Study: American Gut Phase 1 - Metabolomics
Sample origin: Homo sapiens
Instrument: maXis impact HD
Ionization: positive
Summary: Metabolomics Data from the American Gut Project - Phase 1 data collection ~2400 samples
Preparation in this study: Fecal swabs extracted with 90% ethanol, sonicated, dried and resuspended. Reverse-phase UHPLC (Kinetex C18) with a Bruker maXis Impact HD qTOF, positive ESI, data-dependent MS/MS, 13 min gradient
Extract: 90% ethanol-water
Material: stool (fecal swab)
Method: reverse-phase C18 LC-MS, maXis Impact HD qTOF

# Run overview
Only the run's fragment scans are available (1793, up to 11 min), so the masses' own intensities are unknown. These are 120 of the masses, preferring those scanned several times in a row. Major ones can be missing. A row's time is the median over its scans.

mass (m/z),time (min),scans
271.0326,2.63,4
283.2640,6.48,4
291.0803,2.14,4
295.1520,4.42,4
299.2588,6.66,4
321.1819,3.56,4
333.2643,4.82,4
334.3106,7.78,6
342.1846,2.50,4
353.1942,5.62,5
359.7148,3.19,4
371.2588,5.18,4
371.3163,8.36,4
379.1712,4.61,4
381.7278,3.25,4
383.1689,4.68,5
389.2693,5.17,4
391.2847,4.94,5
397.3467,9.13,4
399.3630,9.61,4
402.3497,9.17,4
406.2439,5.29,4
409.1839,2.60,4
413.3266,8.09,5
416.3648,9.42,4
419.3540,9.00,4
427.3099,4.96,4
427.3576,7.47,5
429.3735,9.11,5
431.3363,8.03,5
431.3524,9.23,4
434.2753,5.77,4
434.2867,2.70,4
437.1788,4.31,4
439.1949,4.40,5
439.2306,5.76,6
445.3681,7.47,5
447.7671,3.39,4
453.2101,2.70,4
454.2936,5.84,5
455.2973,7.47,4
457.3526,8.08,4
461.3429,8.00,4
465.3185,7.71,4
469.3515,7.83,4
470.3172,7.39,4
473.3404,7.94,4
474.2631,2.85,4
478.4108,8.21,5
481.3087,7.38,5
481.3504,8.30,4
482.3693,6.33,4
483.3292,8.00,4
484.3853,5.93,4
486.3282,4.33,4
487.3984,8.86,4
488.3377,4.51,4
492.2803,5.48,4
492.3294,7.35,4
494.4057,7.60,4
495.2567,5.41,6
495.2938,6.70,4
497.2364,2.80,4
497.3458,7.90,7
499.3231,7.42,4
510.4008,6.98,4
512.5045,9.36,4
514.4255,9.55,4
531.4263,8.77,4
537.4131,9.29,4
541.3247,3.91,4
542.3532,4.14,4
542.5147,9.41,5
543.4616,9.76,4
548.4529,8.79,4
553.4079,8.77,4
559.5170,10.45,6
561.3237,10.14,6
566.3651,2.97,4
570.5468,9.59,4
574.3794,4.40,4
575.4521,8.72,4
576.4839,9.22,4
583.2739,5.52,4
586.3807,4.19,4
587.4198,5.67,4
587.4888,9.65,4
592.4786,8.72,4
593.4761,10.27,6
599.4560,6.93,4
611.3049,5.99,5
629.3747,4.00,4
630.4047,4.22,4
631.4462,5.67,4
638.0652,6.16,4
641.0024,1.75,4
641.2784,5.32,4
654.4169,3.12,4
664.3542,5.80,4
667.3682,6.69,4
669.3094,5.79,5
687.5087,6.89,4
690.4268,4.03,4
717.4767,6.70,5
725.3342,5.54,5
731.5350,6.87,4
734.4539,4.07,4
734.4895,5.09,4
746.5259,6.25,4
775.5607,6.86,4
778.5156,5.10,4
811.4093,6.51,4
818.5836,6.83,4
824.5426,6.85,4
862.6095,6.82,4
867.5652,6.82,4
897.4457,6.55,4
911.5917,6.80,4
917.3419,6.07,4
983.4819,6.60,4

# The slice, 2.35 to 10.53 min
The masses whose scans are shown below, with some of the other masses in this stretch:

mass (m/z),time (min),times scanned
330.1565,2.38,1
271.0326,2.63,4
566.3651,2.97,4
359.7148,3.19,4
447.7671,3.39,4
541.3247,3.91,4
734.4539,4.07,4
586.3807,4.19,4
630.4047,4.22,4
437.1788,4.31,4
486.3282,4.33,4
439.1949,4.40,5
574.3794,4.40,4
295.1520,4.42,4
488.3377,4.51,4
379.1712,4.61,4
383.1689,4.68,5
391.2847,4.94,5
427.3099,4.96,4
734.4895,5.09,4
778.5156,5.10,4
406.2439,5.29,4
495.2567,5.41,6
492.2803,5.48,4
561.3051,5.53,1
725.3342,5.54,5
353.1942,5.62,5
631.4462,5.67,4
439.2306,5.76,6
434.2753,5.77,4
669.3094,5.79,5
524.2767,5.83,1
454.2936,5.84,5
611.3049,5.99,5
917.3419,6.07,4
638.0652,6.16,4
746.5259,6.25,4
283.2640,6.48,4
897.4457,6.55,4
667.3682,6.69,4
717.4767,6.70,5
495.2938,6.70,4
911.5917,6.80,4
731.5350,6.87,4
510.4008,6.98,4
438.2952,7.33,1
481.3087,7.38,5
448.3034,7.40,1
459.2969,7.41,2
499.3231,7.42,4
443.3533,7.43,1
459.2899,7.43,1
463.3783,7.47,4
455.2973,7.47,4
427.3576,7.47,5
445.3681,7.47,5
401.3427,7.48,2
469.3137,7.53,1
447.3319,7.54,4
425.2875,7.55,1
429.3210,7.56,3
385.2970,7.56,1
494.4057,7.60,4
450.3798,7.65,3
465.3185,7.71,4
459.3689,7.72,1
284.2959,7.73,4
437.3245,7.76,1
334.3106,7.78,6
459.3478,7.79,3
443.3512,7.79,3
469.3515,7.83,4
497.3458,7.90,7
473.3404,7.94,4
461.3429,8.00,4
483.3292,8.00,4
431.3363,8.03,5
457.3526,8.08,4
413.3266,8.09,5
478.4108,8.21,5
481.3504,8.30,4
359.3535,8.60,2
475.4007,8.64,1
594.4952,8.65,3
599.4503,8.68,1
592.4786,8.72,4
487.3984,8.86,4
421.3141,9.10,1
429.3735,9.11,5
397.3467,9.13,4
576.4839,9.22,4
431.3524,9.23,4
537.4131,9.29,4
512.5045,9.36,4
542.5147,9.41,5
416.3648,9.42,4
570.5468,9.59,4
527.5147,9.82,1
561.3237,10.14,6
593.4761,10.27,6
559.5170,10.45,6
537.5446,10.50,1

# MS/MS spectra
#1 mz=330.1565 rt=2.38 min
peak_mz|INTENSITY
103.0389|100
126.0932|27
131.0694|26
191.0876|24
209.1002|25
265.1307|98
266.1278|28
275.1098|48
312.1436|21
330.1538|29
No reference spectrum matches. No confident formula. By mass alone: 103.0389 C4H7O3+.

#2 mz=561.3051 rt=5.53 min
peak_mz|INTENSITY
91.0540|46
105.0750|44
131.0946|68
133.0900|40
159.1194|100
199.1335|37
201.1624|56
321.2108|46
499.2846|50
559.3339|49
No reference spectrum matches. No confident formula. By mass alone: 91.0540 C7H7+. Often a marker: 91.0540 (benzyl or tropylium); isomers are possible.

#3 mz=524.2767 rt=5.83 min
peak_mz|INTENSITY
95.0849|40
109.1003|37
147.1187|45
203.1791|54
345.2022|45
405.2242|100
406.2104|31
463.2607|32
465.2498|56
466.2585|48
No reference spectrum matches. No confident formula. By mass alone: 109.1003 C8H13+, 95.0849 C7H11+.

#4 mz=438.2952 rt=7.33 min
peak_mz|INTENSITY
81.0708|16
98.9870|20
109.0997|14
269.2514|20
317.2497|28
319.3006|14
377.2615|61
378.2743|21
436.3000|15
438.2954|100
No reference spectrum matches. No confident formula. Precursor loses C2H4O2 to 378.2743.

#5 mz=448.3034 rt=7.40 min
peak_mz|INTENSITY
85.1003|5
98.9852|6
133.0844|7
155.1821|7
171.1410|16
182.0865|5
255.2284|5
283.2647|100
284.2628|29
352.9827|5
Ion formula C26H42NO5+; adduct and structure open. This scan alone may not settle the call.

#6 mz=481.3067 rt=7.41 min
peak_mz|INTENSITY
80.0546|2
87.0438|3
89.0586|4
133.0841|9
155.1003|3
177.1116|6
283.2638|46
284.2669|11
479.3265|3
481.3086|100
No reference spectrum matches. No confident formula. By mass alone: 89.0586 C4H9O2+, 87.0438 C4H7O2+.

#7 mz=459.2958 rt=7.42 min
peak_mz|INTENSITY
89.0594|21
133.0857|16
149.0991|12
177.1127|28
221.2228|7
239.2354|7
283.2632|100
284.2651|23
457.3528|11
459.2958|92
Best ion formula, uncertain: C28H40N2NaO2+. This ion alone may not settle the call. Estimated probability 0.60.
Fragment ions: 459.2958: precursor; 283.2632: C18H35O2+; 239.2354: C16H31O+

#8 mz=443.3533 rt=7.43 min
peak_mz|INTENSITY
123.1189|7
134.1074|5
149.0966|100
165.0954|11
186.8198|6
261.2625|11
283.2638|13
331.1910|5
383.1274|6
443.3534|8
Best ion formula, uncertain: C29H47O3+. Estimated probability 0.82.
Fragment ions: 443.3534: precursor; 283.2638: C18H35O2+; 149.0966: C10H13O+

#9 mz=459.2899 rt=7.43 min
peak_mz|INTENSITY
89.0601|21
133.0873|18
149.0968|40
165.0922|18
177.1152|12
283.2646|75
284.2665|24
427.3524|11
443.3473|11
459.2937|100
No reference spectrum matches. No confident formula. By mass alone: 149.0968 C10H13O+, 89.0601 C4H9O2+. Often a marker: 89.0601 (polyethylene glycol unit); isomers are possible.

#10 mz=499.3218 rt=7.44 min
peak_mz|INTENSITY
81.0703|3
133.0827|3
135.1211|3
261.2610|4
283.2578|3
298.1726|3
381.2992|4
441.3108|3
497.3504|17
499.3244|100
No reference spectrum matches. No confident formula. By mass alone: 81.0703 C6H9+.

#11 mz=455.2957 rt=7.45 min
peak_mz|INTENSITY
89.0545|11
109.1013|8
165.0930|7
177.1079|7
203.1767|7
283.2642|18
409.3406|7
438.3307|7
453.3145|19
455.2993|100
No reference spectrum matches. No confident formula. By mass alone: 109.1013 C8H13+.

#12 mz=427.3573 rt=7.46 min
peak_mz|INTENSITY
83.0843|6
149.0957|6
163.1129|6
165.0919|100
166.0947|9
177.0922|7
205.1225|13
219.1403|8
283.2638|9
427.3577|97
Ion formula C29H47O2+; adduct and structure open. This scan alone may not settle the call.

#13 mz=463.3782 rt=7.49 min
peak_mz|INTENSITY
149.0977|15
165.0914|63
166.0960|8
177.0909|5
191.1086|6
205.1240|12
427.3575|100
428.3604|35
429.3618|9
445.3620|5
Ion formula C29H51O4+; adduct and structure open. This scan alone may not settle the call. Estimated probability 0.96.
Fragment ions: 427.3575: C29H47O2+; 177.0909: C11H13O2+; 165.0914: C10H13O2+

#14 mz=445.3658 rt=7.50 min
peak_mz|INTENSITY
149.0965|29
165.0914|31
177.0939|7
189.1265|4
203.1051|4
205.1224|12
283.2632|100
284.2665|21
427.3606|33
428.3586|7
Ion formula C29H49O3+; adduct and structure open. This scan alone may not settle the call. Estimated probability 0.93.
Fragment ions: 283.2632: C18H35O2+; 205.1224: C13H17O2+; 203.1051: C13H15O2+; 189.1265: C13H17O+; 165.0914: C10H13O2+; 149.0965: C10H13O+

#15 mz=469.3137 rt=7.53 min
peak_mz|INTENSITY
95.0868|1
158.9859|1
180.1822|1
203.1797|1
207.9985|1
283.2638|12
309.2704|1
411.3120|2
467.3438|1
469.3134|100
Best ion formula, uncertain: C24H46NaO7+. This ion alone may not settle the call. Estimated probability 0.71.
Fragment ions: 469.3134: precursor; 411.3120: C24H43O5+; 283.2638: C18H35O2+; 203.1797: C15H23+

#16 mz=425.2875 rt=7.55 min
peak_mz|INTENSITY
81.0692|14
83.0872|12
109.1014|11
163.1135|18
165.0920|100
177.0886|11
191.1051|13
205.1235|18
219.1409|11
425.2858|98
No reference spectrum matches. No confident formula. By mass alone: 109.1014 C8H13+, 81.0692 C6H9+.

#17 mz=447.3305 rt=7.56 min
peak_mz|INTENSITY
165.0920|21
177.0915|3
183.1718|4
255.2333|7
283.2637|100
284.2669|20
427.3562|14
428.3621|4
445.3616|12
Best ion formula, uncertain: C24H47O7+. This ion alone may not settle the call. Estimated probability 0.67.
Fragment ions: 283.2637: C18H35O2+

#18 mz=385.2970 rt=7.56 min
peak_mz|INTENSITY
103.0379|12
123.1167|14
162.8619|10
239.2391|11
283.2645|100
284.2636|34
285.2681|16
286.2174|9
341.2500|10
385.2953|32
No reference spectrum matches. No confident formula. Precursor loses C6H10O4 to 239.2391. By mass alone: 123.1167 C9H15+, 103.0379 C4H7O3+.

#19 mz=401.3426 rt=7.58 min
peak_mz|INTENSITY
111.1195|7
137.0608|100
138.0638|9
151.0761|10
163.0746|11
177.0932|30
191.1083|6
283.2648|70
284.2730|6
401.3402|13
Ion formula C27H45O2+; adduct and structure open. This scan alone may not settle the call.

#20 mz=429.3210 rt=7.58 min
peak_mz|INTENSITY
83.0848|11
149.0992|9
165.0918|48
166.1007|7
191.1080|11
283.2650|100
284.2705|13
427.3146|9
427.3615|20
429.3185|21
Best ion formula, uncertain: C24H45O6+. This scan alone may not settle the call.

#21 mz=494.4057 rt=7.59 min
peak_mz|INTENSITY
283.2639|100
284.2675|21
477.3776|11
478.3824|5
Ion formula C26H56NO7+; adduct and structure open. Much of the strong signal is not assigned to this ion.

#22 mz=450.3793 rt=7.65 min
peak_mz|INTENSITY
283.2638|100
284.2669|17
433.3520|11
Ion formula C24H52NO6+; adduct and structure open. Much of the strong signal is not assigned to this ion.

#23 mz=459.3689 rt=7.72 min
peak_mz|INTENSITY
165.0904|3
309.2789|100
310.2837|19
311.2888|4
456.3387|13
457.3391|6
Likely formula C26H50O6 ([M+H]+, ion C26H51O6+). Estimated probability 0.84.
Fragment ions: 309.2789: C20H37O2+

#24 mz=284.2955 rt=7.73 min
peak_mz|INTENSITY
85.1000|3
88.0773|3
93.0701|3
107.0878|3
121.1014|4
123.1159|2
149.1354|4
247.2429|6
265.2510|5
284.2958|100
Best ion formula, uncertain: C18H38NO+.

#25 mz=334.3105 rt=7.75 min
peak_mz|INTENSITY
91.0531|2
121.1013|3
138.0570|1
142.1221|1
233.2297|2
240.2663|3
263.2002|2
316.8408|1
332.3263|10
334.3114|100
Best ion formula, uncertain: C22H40NO+.

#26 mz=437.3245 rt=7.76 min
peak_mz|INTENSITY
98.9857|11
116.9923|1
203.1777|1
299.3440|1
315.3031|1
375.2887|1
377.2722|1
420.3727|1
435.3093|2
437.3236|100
Best ion formula, uncertain: C24H46NaO5+. This ion alone may not settle the call.

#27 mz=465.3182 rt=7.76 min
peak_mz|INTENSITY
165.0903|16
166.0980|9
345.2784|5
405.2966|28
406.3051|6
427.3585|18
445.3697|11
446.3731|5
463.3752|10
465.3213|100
Best ion formula, uncertain: C27H45O6+. This scan alone may not settle the call.

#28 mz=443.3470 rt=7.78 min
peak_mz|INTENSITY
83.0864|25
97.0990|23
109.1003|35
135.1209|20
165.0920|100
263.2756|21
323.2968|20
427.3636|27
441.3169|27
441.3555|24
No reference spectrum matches. No confident formula. By mass alone: 109.1003 C8H13+.

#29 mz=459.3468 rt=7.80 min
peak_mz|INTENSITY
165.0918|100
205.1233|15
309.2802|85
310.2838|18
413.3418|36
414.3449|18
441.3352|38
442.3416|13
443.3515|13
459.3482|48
Ion formula C29H47O4+; adduct and structure open. This scan alone may not settle the call.

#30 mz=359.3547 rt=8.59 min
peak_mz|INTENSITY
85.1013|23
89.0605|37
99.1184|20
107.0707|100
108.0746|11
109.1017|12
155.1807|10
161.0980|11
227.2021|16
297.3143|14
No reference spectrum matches. No confident formula. By mass alone: 109.1017 C8H13+, 107.0707 C4H11O3+, 89.0605 C4H9O2+, 85.1013 C6H13+. Often a marker: 89.0605 (polyethylene glycol unit); isomers are possible.

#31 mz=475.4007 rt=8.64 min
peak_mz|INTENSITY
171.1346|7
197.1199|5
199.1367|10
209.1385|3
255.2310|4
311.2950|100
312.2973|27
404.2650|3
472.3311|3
Best ion formula, uncertain: C27H55O6+. Estimated probability 0.58.
Fragment ions: 311.2950: C20H39O2+
Chance of each structure for C27H54O6 [M+H]+: 2-[2-(2,3-dimethoxypropoxy)ethoxy]ethyl octadecanoate, CCCCCCCCCCCCCCCCCC(=O)OCCOCCOCC(COC)OC: 0.14; 2-[2-[2-(2-methoxyethoxy)ethoxy]ethoxy]ethyl octadecanoate, CCCCCCCCCCCCCCCCCC(=O)OCCOCCOCCOCCOC: 0.08; CCCCCCCCCCOC(=O)C(CCCCCC)CCOCCOCCOCCOC: 0.06; hexadecyl 4-[2-[2-(2-methoxyethoxy)ethoxy]ethoxy]butanoate, CCCCCCCCCCCCCCCCOC(=O)CCCOCCOCCOCCOC: 0.03; other: 0.69

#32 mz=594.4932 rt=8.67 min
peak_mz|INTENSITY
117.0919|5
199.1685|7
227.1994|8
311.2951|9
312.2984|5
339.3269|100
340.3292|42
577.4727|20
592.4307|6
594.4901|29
Likely formula C32H64O8 ([M+NH4]+, ion C32H68NO8+). Much of the strong signal is not assigned to this ion.

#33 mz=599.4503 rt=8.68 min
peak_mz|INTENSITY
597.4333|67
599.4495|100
Comes out with scan 32, and together they fit one molecule, C32H64O8, as [M+NH4]+ there and [M+Na]+ here. So this ion is probably C32H64NaO8+.

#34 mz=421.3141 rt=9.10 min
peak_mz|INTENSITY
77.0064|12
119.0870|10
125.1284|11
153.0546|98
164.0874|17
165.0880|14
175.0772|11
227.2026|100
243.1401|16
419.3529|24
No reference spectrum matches. No confident formula. By mass alone: 153.0546 C8H9O3+.

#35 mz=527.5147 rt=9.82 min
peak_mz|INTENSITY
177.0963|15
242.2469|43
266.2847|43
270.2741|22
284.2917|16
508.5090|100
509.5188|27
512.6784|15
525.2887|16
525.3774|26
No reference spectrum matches. No confident formula.

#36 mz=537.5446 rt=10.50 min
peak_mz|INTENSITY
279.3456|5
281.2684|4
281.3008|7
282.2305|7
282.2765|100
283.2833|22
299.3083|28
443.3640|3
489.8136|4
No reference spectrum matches. Formula candidates: C33H69N4O+ 0.09.

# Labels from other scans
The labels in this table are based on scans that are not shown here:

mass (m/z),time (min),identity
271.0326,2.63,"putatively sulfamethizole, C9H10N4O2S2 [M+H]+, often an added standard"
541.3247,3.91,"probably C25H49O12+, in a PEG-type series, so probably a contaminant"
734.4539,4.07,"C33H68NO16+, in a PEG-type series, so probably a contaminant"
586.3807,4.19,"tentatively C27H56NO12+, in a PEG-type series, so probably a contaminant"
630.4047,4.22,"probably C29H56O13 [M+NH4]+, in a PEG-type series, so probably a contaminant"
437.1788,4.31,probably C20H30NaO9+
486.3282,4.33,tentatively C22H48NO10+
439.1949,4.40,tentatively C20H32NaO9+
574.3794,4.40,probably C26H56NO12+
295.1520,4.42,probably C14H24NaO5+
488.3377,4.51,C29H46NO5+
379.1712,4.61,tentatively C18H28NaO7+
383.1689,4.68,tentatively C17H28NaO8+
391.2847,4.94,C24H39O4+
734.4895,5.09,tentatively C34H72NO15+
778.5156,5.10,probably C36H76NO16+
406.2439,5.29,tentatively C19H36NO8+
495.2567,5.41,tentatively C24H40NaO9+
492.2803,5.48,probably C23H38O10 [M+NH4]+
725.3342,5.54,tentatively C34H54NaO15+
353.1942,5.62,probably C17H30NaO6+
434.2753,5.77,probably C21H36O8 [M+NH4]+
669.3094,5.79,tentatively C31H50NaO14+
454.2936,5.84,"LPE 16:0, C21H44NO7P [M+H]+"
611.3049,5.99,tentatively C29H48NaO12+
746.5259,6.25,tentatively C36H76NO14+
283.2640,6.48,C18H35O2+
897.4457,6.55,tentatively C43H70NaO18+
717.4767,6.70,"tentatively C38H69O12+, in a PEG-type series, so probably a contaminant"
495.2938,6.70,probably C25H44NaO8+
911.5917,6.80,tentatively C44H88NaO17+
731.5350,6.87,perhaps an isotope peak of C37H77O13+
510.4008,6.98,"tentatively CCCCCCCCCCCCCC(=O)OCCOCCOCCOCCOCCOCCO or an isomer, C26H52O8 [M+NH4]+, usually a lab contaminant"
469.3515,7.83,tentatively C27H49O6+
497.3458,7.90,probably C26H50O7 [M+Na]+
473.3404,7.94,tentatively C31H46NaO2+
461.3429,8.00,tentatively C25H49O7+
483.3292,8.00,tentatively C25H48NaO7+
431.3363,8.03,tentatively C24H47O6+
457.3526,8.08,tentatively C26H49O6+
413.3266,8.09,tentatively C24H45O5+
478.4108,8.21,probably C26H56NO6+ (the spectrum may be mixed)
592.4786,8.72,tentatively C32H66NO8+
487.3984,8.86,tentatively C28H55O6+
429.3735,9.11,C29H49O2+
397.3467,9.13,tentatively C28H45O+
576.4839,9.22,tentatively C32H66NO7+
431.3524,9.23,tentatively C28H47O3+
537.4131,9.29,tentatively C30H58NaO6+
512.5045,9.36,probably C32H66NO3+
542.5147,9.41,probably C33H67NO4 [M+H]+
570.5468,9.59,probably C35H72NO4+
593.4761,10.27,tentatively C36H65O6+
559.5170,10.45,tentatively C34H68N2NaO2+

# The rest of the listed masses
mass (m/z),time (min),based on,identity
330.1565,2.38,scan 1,not assigned
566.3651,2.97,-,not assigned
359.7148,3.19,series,"likely a PEG-type polymer or detergent, in a series 44.026 Da apart in neutral mass"
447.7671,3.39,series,"likely a PEG-type polymer or detergent, in a series 44.026 Da apart in neutral mass"
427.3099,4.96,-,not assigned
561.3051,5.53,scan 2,not assigned
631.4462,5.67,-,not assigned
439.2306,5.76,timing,probably [M+Na]+ of the molecule that gives 434.2753 (C21H36O8)
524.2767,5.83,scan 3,not assigned
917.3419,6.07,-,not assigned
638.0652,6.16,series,"likely a PEG-type polymer or detergent, in a series 44.026 Da apart in neutral mass"
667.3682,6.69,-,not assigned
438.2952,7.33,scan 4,not assigned
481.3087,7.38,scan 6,not assigned
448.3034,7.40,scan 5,probably C26H42NO5+
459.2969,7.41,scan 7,tentatively C28H40N2NaO2+
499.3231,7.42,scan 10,not assigned
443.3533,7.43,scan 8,tentatively C29H47O3+
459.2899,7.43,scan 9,not assigned
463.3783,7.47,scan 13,probably C29H51O4+
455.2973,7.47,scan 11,not assigned
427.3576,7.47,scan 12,probably C29H47O2+
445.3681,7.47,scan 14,probably C29H49O3+
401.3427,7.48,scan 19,probably C27H45O2+
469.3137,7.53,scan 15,tentatively C24H46NaO7+
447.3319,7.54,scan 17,tentatively C24H47O7+
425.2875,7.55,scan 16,not assigned
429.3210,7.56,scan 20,tentatively C24H45O6+
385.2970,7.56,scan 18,not assigned
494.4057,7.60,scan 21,probably C26H56NO7+ (the spectrum may be mixed)
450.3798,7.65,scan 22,probably C24H52NO6+ (the spectrum may be mixed)
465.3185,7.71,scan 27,tentatively C27H45O6+
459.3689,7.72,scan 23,probably C26H50O6 [M+H]+
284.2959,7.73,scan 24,tentatively C18H38NO+
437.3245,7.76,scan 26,tentatively C24H46NaO5+
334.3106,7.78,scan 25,tentatively C22H40NO+
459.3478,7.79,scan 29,probably C29H47O4+
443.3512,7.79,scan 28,not assigned
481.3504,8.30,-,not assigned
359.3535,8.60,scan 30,not assigned
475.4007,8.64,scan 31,tentatively C27H55O6+
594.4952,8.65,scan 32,probably C32H64O8 [M+NH4]+ (the spectrum may be mixed)
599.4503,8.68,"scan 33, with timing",probably [M+Na]+ of the molecule that gives 594.4952 (C32H64O8)
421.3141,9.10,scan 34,not assigned
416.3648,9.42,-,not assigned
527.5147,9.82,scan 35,not assigned
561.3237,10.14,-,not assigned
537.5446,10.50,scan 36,not assigned

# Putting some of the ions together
- At 5.77 min, 2 masses probably come from one molecule, C21H36O8: 434.2753 [M+NH4]+ and 439.2306 [M+Na]+.
- At 8.65 min, 2 masses probably come from one molecule, C32H64O8: 594.4952 [M+NH4]+ and 599.4503 [M+Na]+.